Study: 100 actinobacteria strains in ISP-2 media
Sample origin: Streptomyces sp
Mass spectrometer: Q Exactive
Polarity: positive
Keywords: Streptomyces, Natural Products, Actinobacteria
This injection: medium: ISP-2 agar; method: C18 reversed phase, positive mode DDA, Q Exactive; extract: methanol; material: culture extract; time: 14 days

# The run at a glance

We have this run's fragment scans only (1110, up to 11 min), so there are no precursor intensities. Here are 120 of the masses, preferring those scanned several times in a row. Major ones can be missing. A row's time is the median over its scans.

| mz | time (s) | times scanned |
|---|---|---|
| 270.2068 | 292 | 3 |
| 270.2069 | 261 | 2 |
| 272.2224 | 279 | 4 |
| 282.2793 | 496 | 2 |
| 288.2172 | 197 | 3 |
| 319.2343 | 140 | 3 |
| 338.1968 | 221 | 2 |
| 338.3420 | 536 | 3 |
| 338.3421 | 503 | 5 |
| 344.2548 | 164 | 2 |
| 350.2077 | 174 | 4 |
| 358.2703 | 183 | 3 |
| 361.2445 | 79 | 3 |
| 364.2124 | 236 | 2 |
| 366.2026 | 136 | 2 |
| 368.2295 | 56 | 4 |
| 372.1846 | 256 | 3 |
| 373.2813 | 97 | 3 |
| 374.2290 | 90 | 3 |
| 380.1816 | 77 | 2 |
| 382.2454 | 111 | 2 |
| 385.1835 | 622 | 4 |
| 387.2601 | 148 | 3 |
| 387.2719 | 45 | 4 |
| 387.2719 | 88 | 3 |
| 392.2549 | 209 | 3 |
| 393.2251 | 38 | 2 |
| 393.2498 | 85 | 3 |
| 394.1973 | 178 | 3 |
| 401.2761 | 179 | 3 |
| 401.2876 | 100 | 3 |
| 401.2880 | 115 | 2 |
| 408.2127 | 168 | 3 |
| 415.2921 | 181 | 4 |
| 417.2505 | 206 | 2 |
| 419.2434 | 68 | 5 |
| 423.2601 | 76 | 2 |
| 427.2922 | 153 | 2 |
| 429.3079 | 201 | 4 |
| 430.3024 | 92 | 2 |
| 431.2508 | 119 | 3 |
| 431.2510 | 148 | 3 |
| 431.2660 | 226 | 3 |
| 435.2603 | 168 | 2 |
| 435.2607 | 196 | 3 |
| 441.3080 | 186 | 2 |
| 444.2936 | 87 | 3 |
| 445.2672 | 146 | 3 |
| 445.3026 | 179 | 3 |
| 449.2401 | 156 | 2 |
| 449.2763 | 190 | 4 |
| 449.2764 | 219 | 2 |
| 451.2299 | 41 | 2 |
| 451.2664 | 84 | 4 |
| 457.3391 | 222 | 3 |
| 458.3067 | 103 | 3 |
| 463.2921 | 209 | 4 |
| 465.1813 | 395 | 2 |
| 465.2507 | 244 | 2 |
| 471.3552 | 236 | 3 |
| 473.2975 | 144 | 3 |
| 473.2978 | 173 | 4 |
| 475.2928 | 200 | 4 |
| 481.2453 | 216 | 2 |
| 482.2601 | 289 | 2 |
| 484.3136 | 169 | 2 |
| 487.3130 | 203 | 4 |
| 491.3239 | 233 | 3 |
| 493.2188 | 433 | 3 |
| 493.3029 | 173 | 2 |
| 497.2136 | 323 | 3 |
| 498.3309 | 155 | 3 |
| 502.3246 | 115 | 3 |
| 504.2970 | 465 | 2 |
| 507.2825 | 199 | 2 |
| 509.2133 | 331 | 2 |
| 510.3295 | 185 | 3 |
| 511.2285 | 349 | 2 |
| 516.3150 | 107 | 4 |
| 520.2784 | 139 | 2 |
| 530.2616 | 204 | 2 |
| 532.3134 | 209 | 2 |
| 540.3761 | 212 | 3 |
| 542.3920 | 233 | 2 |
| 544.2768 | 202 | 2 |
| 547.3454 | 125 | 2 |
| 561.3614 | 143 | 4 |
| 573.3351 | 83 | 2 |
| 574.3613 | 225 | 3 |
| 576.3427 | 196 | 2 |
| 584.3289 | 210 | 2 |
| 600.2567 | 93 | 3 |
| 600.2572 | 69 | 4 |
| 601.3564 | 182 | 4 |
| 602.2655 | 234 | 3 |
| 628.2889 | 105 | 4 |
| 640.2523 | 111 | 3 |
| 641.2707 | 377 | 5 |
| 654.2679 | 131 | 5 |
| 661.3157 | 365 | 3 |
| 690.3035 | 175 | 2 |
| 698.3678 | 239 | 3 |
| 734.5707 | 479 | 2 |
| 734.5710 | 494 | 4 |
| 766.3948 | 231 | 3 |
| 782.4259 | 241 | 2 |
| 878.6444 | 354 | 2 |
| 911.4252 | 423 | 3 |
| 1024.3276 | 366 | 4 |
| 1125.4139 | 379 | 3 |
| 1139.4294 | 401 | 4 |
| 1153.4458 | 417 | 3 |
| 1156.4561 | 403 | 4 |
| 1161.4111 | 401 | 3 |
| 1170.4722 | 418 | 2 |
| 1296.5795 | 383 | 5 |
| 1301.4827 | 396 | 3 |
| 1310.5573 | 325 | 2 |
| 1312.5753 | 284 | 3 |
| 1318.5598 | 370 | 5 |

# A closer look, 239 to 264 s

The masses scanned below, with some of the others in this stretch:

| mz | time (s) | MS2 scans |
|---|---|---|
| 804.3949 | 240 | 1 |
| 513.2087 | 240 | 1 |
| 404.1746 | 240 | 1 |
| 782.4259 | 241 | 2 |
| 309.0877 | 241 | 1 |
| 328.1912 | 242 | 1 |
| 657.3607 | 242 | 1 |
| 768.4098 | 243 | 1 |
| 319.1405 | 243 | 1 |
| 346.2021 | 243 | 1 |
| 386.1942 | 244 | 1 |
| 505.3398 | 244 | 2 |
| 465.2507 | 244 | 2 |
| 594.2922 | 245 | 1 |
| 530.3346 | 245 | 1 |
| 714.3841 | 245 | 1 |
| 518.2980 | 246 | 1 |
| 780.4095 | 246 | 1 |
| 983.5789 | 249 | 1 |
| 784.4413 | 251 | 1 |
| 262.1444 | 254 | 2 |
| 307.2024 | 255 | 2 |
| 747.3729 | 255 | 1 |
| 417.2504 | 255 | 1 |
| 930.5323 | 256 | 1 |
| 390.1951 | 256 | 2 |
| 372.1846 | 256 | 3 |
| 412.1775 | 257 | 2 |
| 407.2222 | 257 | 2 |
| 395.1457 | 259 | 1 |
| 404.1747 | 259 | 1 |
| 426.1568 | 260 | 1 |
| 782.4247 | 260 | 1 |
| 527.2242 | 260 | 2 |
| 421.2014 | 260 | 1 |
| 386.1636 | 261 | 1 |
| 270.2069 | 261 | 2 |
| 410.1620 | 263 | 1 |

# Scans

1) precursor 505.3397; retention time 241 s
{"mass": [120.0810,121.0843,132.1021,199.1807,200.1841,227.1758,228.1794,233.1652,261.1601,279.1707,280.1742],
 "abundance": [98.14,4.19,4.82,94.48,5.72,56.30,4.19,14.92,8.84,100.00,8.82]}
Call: Ion C27H45N4O5+, likely [M+H]+ of C27H44N4O5; structure open. Confidence 1.00.
Annotated peaks:
m/z 279.1707 C15H23N2O3+
m/z 261.1601 C15H21N2O2+
m/z 233.1652 C14H21N2O+
m/z 227.1758 C12H23N2O2+
m/z 199.1807 C11H23N2O+
m/z 132.1021 C6H14NO2+
m/z 120.0810 C8H10N+

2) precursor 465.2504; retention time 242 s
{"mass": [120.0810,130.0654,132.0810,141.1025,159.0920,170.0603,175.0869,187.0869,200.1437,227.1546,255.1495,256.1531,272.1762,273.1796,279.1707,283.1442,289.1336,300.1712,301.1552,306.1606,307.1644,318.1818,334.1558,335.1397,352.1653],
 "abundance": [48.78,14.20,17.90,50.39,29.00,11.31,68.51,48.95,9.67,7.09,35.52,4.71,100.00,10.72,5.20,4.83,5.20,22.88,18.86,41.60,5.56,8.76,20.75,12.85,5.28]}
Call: Ion C26H33N4O4+, likely [M+H]+ of C26H32N4O4; structure open. Confidence 0.92.
Chance of each structure for C26H32N4O4 [M+H]+:
CCC(C)C(NC(=O)C(N)Cc1c[nH]c2ccccc12)C(=O)NC(Cc1ccccc1)C(=O)O, p=0.23
CCC(C)C(NC(=O)C(Cc1c[nH]c2ccccc12)NC(=O)C(N)Cc1ccccc1)C(=O)O, p=0.04
not listed, p=0.73
Annotated peaks:
m/z 352.1653 C20H22N3O3+ (loss of C6H11NO)
m/z 335.1397 C20H19N2O3+ (loss of C6H14N2O)
m/z 334.1558 C20H20N3O2+ (loss of C6H13NO2)
m/z 318.1818 C17H24N3O3+ (loss of C9H9NO)
m/z 306.1606 C19H20N3O+ (loss of C7H13NO3)
m/z 301.1552 C17H21N2O3+ (loss of C9H12N2O)
m/z 300.1712 C17H22N3O2+ (loss of C9H11NO2)
m/z 289.1336 C19H17N2O+ (loss of C7H16N2O3)
m/z 283.1442 C17H19N2O2+ (loss of C9H14N2O2)
m/z 279.1707 C15H23N2O3+ (loss of C11H10N2O)
m/z 272.1762 C16H22N3O+ (loss of C10H11NO3)
m/z 255.1495 C16H19N2O+
m/z 227.1546 C15H19N2+
m/z 200.1437 C14H18N+
m/z 187.0869 C11H11N2O+
m/z 175.0869 C10H11N2O+
m/z 170.0603 C11H8NO+
m/z 159.0920 C10H11N2+
m/z 141.1025 C7H13N2O+
m/z 132.0810 C9H10N+
m/z 130.0654 C9H8N+
m/z 120.0810 C8H10N+

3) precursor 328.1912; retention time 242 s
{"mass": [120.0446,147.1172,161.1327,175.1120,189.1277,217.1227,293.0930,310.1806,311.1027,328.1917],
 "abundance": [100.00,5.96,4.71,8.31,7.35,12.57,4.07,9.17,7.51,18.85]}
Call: Ion formula C20H26NO3+; adduct and structure open. Confidence 0.99.
Annotated peaks:
m/z 328.1917 C20H26NO3+ precursor
m/z 310.1806 C20H24NO2+ (loss of H2O)
m/z 217.1227 C14H17O2+ (loss of C6H9NO)
m/z 189.1277 C13H17O+ (loss of C7H9NO2)
m/z 175.1120 C12H15O+ (loss of C8H11NO2)
m/z 161.1327 C12H17+ (loss of C8H9NO3)
m/z 147.1172 C11H15+ (loss of C9H11NO3)
m/z 120.0446 C7H6NO+

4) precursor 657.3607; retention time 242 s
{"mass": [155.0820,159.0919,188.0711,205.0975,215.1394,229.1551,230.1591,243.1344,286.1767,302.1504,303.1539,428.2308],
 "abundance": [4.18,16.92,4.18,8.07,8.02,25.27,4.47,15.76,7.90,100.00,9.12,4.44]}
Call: Best ion formula, uncertain: C33H49N6O8+. Confidence 0.54.
Chance of each structure for C33H48N6O8 [M+H]+:
CCC(C)C(NC(=O)C(N)CCC(=O)O)C(=O)NC(C(=O)NC(Cc1c[nH]c2ccccc12)C(=O)N1CCCC1C(=O)O)C(C)CC (in silico), p=0.08
CCC(C)C(NC(=O)C(CCC(=O)O)NC(=O)C(N)CC(C)C)C(=O)NC(Cc1c[nH]c2ccccc12)C(=O)N1CCCC1C(=O)O (in silico), p=0.03
not listed, p=0.89
Annotated peaks:
m/z 302.1504 C16H20N3O3+
m/z 286.1767 C13H24N3O4+
m/z 243.1344 C11H19N2O4+
m/z 229.1551 C11H21N2O3+
m/z 215.1394 C10H19N2O3+
m/z 205.0975 C11H13N2O2+
m/z 188.0711 C11H10NO2+
m/z 159.0919 C10H11N2+
m/z 155.0820 C7H11N2O2+

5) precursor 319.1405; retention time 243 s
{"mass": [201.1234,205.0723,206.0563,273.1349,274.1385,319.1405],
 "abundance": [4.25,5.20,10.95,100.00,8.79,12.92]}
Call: Ion C15H19N4O4+, likely [M+H]+ of C15H18N4O4; structure open. Confidence 0.89.
Annotated peaks:
m/z 319.1405 C15H19N4O4+ precursor
m/z 273.1349 C14H17N4O2+ (loss of CH2O2)
m/z 206.0563 C9H8N3O3+ (loss of C6H11NO)
m/z 205.0723 C9H9N4O2+ (loss of C6H10O2)

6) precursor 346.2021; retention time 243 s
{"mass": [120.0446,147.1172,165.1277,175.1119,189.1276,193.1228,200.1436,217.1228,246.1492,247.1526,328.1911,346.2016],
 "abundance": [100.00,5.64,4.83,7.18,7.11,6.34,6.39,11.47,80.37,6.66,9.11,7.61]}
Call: Ion formula C20H28NO4+; adduct and structure open. Confidence 0.97.
Annotated peaks:
m/z 346.2016 C20H28NO4+ precursor
m/z 328.1911 C20H26NO3+ (loss of H2O)
m/z 246.1492 C15H20NO2+ (loss of C5H8O2)
m/z 217.1228 C14H17O2+ (loss of C6H11NO2)
m/z 200.1436 C14H18N+ (loss of C6H10O4)
m/z 193.1228 C12H17O2+ (loss of C8H11NO2)
m/z 189.1276 C13H17O+ (loss of C7H11NO3)
m/z 175.1119 C12H15O+ (loss of C8H13NO3)
m/z 165.1277 C11H17O+ (loss of C9H11NO3)
m/z 147.1172 C11H15+ (loss of C9H13NO4)
m/z 120.0446 C7H6NO+

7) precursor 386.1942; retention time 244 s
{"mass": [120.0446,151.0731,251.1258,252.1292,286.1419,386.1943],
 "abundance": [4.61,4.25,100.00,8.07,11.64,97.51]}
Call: Ion C20H29NNaO5+, likely [M+Na]+ of C20H29NO5; structure open. Confidence 0.85.
Chance of each structure for C20H29NO5 [M+Na]+:
CC(C=CC(=O)O)C(O)C(C)CC(C)C(O)CC(=O)c1ccc(N)cc1, p=0.48
not listed, p=0.52
Annotated peaks:
m/z 386.1943 C20H29NNaO5+ precursor
m/z 286.1419 C15H21NNaO3+ (loss of C5H8O2)
m/z 251.1258 C12H20NaO4+ (loss of C8H9NO)
m/z 151.0731 C7H12NaO2+
m/z 120.0446 C7H6NO+

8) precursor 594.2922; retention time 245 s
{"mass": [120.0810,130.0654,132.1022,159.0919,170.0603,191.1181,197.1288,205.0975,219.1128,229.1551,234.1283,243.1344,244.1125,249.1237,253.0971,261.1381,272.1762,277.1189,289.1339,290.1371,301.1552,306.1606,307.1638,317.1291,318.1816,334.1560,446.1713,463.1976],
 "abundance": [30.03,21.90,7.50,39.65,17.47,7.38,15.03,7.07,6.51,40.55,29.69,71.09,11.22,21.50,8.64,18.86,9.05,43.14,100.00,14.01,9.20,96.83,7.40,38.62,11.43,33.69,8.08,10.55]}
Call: Ion formula C31H40N5O7+; adduct and structure open. Confidence 0.99. Likely class: Polypeptides.
Annotated peaks:
m/z 463.1976 C25H27N4O5+ (loss of C6H13NO2)
m/z 446.1713 C25H24N3O5+ (loss of C6H16N2O2)
m/z 334.1560 C20H20N3O2+
m/z 318.1816 C17H24N3O3+
m/z 317.1291 C20H17N2O2+
m/z 306.1606 C19H20N3O+
m/z 301.1552 C17H21N2O3+
m/z 289.1339 C19H17N2O+
m/z 277.1189 C14H17N2O4+
m/z 272.1762 C16H22N3O+
m/z 261.1381 C18H17N2+
m/z 253.0971 C15H13N2O2+
m/z 249.1237 C13H17N2O3+
m/z 244.1125 C18H14N+
m/z 243.1344 C11H19N2O4+
m/z 234.1283 C17H16N+
m/z 229.1551 C11H21N2O3+
m/z 219.1128 C12H15N2O2+
m/z 205.0975 C11H13N2O2+
m/z 197.1288 C10H17N2O2+
m/z 191.1181 C11H15N2O+
m/z 170.0603 C11H8NO+
m/z 159.0919 C10H11N2+
m/z 132.1022 C6H14NO2+
m/z 130.0654 C9H8N+
m/z 120.0810 C8H10N+

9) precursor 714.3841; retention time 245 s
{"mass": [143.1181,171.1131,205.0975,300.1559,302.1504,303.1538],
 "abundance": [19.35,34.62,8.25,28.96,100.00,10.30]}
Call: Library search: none. No confident formula. By mass alone: 171.1131 C8H15N2O2+, 143.1181 C7H15N2O+.

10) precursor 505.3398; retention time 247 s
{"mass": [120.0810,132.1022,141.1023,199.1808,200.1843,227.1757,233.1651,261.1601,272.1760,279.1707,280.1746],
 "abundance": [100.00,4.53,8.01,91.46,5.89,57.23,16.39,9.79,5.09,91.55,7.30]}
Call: Ion C27H45N4O5+, likely [M+H]+ of C27H44N4O5; structure open. Confidence 0.99.
Annotated peaks:
m/z 279.1707 C15H23N2O3+
m/z 272.1760 C16H22N3O+
m/z 261.1601 C15H21N2O2+
m/z 233.1651 C14H21N2O+
m/z 227.1757 C12H23N2O2+
m/z 199.1808 C11H23N2O+
m/z 141.1023 C7H13N2O+
m/z 132.1022 C6H14NO2+
m/z 120.0810 C8H10N+

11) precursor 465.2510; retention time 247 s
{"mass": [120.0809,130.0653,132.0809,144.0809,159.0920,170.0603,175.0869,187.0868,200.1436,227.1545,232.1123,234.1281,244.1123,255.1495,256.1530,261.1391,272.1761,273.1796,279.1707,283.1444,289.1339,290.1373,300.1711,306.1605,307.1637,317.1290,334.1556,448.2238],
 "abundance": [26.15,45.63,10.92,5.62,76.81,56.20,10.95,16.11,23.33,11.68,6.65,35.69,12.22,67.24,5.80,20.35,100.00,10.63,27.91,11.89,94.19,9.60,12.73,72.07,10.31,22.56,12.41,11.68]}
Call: Tentatively CC(C)CC(NC(=O)C(Cc1ccccc1)NC(=O)C(N)Cc1c[nH]c2ccccc12)C(=O)O or a related isomer (C26H32N4O4, [M+H]+). Confidence 0.52.
Chance of each structure for C26H32N4O4 [M+H]+:
CC(C)CC(NC(=O)C(Cc1ccccc1)NC(=O)C(N)Cc1c[nH]c2ccccc12)C(=O)O, p=0.18
CCC(C)C(NC(=O)C(Cc1ccccc1)NC(=O)C(N)Cc1c[nH]c2ccccc12)C(=O)O, p=0.10
not listed, p=0.72
Annotated peaks:
m/z 448.2238 C26H30N3O4+ (loss of NH3)
m/z 334.1556 C20H20N3O2+ (loss of C6H13NO2)
m/z 317.1290 C20H17N2O2+ (loss of C6H16N2O2)
m/z 306.1605 C19H20N3O+ (loss of C7H13NO3)
m/z 300.1711 C17H22N3O2+ (loss of C9H11NO2)
m/z 289.1339 C19H17N2O+ (loss of C7H16N2O3)
m/z 283.1444 C17H19N2O2+ (loss of C9H14N2O2)
m/z 279.1707 C15H23N2O3+ (loss of C11H10N2O)
m/z 272.1761 C16H22N3O+ (loss of C10H11NO3)
m/z 261.1391 C18H17N2+
m/z 255.1495 C16H19N2O+
m/z 244.1123 C18H14N+
m/z 234.1281 C17H16N+
m/z 232.1123 C17H14N+
m/z 227.1545 C15H19N2+
m/z 200.1436 C14H18N+
m/z 187.0868 C11H11N2O+
m/z 175.0869 C10H11N2O+
m/z 170.0603 C11H8NO+
m/z 159.0920 C10H11N2+
m/z 144.0809 C10H10N+
m/z 132.0809 C9H10N+
m/z 130.0653 C9H8N+
m/z 120.0809 C8H10N+

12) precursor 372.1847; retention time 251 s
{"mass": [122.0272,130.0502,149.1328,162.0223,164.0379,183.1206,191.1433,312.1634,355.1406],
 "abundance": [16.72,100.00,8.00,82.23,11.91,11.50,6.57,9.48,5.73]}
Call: Ion C18H30NO5S+, likely [M+H]+ of C18H29NO5S; structure open. Confidence 0.80.
Annotated peaks:
m/z 312.1634 C16H26NO3S+ (loss of C2H4O2)
m/z 191.1433 C13H19O+ (loss of C5H11NO4S)
m/z 183.1206 C11H19S+ (loss of C7H11NO5)
m/z 164.0379 C5H10NO3S+
m/z 162.0223 C5H8NO3S+
m/z 149.1328 C11H17+
m/z 130.0502 C5H8NO3+
m/z 122.0272 C3H8NO2S+

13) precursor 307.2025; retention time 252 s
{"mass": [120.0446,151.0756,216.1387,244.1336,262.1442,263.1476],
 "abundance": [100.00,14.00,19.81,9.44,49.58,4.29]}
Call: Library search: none. Ranked ion formulas (unconfirmed): C17H27N2O3+, score 0.63. If right, neutral C17H26N2O3, [M+H]+. If C17H27N2O3+: peaks explained: 262.1442 C15H20NO3+, 244.1336 C15H18NO2+, 216.1387 C14H18NO+, 151.0756 C9H11O2+, 120.0446 C7H6NO+. Losses from the precursor: C2H7N to 262.1442, C3H9NO2 to 216.1387.

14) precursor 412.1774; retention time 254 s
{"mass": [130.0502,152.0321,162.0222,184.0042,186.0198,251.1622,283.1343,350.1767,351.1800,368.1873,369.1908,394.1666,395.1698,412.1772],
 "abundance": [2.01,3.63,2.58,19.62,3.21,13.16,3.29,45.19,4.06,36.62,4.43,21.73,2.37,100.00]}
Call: Ion C18H31NNaO6S+, likely [M+Na]+ of C18H31NO6S; structure open. This ion alone may not settle the call. Confidence 0.89.
Annotated peaks:
m/z 412.1772 C18H31NNaO6S+ precursor
m/z 394.1666 C18H29NNaO5S+ (loss of H2O)
m/z 368.1873 C17H31NNaO4S+ (loss of CO2)
m/z 350.1767 C17H29NNaO3S+ (loss of CH2O3)
m/z 283.1343 C13H24NaO3S+ (loss of C5H7NO3)
m/z 251.1622 C13H24NaO3+ (loss of C5H7NO3S)
m/z 186.0198 C5H9NNaO3S+
m/z 184.0042 C5H7NNaO3S+
m/z 162.0222 C5H8NO3S+
m/z 152.0321 C5H7NNaO3+
m/z 130.0502 C5H8NO3+

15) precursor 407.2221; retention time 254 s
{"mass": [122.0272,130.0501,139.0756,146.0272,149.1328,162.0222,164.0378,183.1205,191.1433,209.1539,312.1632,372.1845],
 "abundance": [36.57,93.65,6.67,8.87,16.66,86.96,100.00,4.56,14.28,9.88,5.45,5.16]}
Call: Comes out with scan 14, and the two masses fit one molecule, C18H31NO6S, as [M+Na]+ there and [M+NH4]+ here. That would make the ion C18H35N2O6S+.
Annotated peaks:
m/z 372.1845 C18H30NO5S+ (loss of H2O + NH3)
m/z 312.1632 C16H26NO3S+
m/z 209.1539 C13H21O2+ (loss of C5H14N2O4S)
m/z 191.1433 C13H19O+
m/z 183.1205 C11H19S+
m/z 164.0378 C5H10NO3S+
m/z 162.0222 C5H8NO3S+
m/z 149.1328 C11H17+
m/z 146.0272 C5H8NO2S+
m/z 139.0756 C8H11O2+
m/z 130.0501 C5H8NO3+
m/z 122.0272 C3H8NO2S+

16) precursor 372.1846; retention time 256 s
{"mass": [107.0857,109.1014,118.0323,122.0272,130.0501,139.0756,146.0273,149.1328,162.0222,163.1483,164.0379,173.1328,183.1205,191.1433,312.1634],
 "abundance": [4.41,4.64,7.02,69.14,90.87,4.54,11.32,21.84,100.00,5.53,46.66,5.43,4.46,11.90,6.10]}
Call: Ion C18H30NO5S+, likely [M+H]+ of C18H29NO5S; structure open. Confidence 0.81.
Annotated peaks:
m/z 312.1634 C16H26NO3S+ (loss of C2H4O2)
m/z 191.1433 C13H19O+ (loss of C5H11NO4S)
m/z 183.1205 C11H19S+ (loss of C7H11NO5)
m/z 173.1328 C13H17+ (loss of C5H13NO5S)
m/z 164.0379 C5H10NO3S+
m/z 163.1483 C12H19+
m/z 162.0222 C5H8NO3S+
m/z 149.1328 C11H17+
m/z 146.0273 C5H8NO2S+
m/z 139.0756 C8H11O2+
m/z 130.0501 C5H8NO3+
m/z 122.0272 C3H8NO2S+
m/z 118.0323 C4H8NOS+
m/z 109.1014 C8H13+
m/z 107.0857 C8H11+

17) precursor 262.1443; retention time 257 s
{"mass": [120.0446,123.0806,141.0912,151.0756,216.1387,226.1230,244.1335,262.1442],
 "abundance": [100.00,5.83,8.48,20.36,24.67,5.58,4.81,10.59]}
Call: Ion formula C15H20NO3+; adduct and structure open. Confidence 1.00.
Annotated peaks:
m/z 262.1442 C15H20NO3+ precursor
m/z 244.1335 C15H18NO2+ (loss of H2O)
m/z 226.1230 C15H16NO+ (loss of 2 H2O)
m/z 216.1387 C14H18NO+ (loss of CH2O2)
m/z 151.0756 C9H11O2+ (loss of C6H9NO)
m/z 141.0912 C8H13O2+ (loss of C7H7NO)
m/z 123.0806 C8H11O+ (loss of C7H9NO2)
m/z 120.0446 C7H6NO+ (loss of C8H14O2)

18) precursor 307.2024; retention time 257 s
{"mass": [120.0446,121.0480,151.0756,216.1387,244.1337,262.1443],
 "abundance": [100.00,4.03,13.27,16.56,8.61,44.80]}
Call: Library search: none. Ranked ion formulas (unconfirmed): C17H27N2O3+, score 0.68. If right, neutral C17H26N2O3, [M+H]+. If C17H27N2O3+: assigned ions: 262.1443 C15H20NO3+, 244.1337 C15H18NO2+, 216.1387 C14H18NO+, 151.0756 C9H11O2+, 120.0446 C7H6NO+. Losses from the precursor: C2H7N to 262.1443, C3H9NO2 to 216.1387.

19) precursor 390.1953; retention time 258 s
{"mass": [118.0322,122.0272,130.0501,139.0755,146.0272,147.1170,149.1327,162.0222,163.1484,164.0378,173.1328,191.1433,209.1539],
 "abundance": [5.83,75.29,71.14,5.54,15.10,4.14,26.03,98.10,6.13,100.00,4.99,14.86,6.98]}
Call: Elutes with scan 14, and the two masses fit one molecule, C18H31NO6S, as [M+Na]+ there and [M+H]+ here. The ion is then C18H32NO6S+.
Annotated peaks:
m/z 209.1539 C13H21O2+ (loss of C5H11NO4S)
m/z 191.1433 C13H19O+ (loss of C5H13NO5S)
m/z 173.1328 C13H17+
m/z 164.0378 C5H10NO3S+
m/z 163.1484 C12H19+
m/z 162.0222 C5H8NO3S+
m/z 149.1327 C11H17+
m/z 147.1170 C11H15+
m/z 146.0272 C5H8NO2S+
m/z 139.0755 C8H11O2+
m/z 130.0501 C5H8NO3+
m/z 122.0272 C3H8NO2S+
m/z 118.0322 C4H8NOS+

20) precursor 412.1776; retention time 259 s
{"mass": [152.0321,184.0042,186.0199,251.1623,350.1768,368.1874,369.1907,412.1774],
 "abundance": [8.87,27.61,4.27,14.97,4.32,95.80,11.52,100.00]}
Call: Ion C18H31NNaO6S+, likely [M+Na]+ of C18H31NO6S; structure open. This ion alone may not settle the call. Confidence 0.86.
Annotated peaks:
m/z 412.1774 C18H31NNaO6S+ precursor
m/z 368.1874 C17H31NNaO4S+ (loss of CO2)
m/z 350.1768 C17H29NNaO3S+ (loss of CH2O3)
m/z 251.1623 C13H24NaO3+ (loss of C5H7NO3S)
m/z 186.0199 C5H9NNaO3S+
m/z 184.0042 C5H7NNaO3S+
m/z 152.0321 C5H7NNaO3+

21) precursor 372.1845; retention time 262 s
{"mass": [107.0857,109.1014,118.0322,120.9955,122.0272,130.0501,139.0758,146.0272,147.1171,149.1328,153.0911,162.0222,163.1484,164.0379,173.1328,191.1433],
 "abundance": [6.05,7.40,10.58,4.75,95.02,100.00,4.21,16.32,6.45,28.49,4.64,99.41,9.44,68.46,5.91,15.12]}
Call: Ion C18H30NO5S+, likely [M+H]+ of C18H29NO5S; structure open. Confidence 0.81.
Annotated peaks:
m/z 191.1433 C13H19O+ (loss of C5H11NO4S)
m/z 173.1328 C13H17+ (loss of C5H13NO5S)
m/z 164.0379 C5H10NO3S+
m/z 163.1484 C12H19+
m/z 162.0222 C5H8NO3S+
m/z 153.0911 C9H13O2+
m/z 149.1328 C11H17+
m/z 147.1171 C11H15+
m/z 146.0272 C5H8NO2S+
m/z 139.0758 C8H11O2+
m/z 130.0501 C5H8NO3+
m/z 122.0272 C3H8NO2S+
m/z 120.9955 C3H5O3S+
m/z 118.0322 C4H8NOS+
m/z 109.1014 C8H13+
m/z 107.0857 C8H11+

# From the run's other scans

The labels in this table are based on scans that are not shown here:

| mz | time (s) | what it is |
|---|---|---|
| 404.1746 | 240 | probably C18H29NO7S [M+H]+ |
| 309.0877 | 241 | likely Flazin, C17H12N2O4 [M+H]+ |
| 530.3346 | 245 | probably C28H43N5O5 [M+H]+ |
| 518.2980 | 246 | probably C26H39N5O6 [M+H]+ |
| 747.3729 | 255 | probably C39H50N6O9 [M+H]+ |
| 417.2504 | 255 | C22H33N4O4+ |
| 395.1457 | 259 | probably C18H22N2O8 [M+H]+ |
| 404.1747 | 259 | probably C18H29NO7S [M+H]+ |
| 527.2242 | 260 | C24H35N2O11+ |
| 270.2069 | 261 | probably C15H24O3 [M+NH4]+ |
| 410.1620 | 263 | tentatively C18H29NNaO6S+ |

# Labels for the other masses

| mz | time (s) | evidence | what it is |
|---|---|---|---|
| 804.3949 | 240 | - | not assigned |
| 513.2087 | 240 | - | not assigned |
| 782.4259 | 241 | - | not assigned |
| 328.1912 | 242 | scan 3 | C20H26NO3+ |
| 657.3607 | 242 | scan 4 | tentatively C33H49N6O8+ |
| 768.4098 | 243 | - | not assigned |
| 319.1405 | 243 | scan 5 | probably C15H18N4O4 [M+H]+ |
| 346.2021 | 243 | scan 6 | C20H28NO4+ |
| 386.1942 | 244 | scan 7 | probably C20H29NO5 [M+Na]+ |
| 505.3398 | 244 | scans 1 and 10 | probably C27H44N4O5 [M+H]+ |
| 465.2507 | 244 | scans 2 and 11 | tentatively CC(C)CC(NC(=O)C(Cc1ccccc1)NC(=O)C(N)Cc1c[nH]c2ccccc12)C(=O)O or an isomer, C26H32N4O4 [M+H]+ |
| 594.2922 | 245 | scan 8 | C31H40N5O7+ |
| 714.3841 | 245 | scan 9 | not assigned |
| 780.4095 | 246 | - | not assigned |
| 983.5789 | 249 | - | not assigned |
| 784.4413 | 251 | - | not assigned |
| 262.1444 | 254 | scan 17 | C15H20NO3+ |
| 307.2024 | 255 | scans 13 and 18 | not assigned |
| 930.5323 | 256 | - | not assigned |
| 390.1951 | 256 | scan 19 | probably C18H31NO6S [M+H]+ |
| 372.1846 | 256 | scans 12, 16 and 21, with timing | probably [M+H-H2O]+ of the molecule that gives 390.1951 (C18H31NO6S) |
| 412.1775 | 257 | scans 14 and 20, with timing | probably [M+Na]+ of the molecule that gives 390.1951 (C18H31NO6S) |
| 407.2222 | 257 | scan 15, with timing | probably [M+NH4]+ of the molecule that gives 390.1951 (C18H31NO6S) |
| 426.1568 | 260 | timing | probably [M+Na]+ of the molecule that gives 404.1747 (C18H29NO7S) |
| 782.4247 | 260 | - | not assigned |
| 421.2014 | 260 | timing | probably [M+NH4]+ of the molecule that gives 404.1747 (C18H29NO7S) |
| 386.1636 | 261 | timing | probably [M+H-H2O]+ of the molecule that gives 404.1747 (C18H29NO7S) |

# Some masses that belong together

- At 256 s, 4 masses probably come from one molecule, C18H31NO6S: 390.1951 [M+H]+, 412.1775 [M+Na]+, 407.2222 [M+NH4]+ and 372.1846 [M+H-H2O]+.
- At 259 s, 4 masses probably come from one molecule, C18H29NO7S: 404.1747 [M+H]+, 426.1568 [M+Na]+, 421.2014 [M+NH4]+ and 386.1636 [M+H-H2O]+.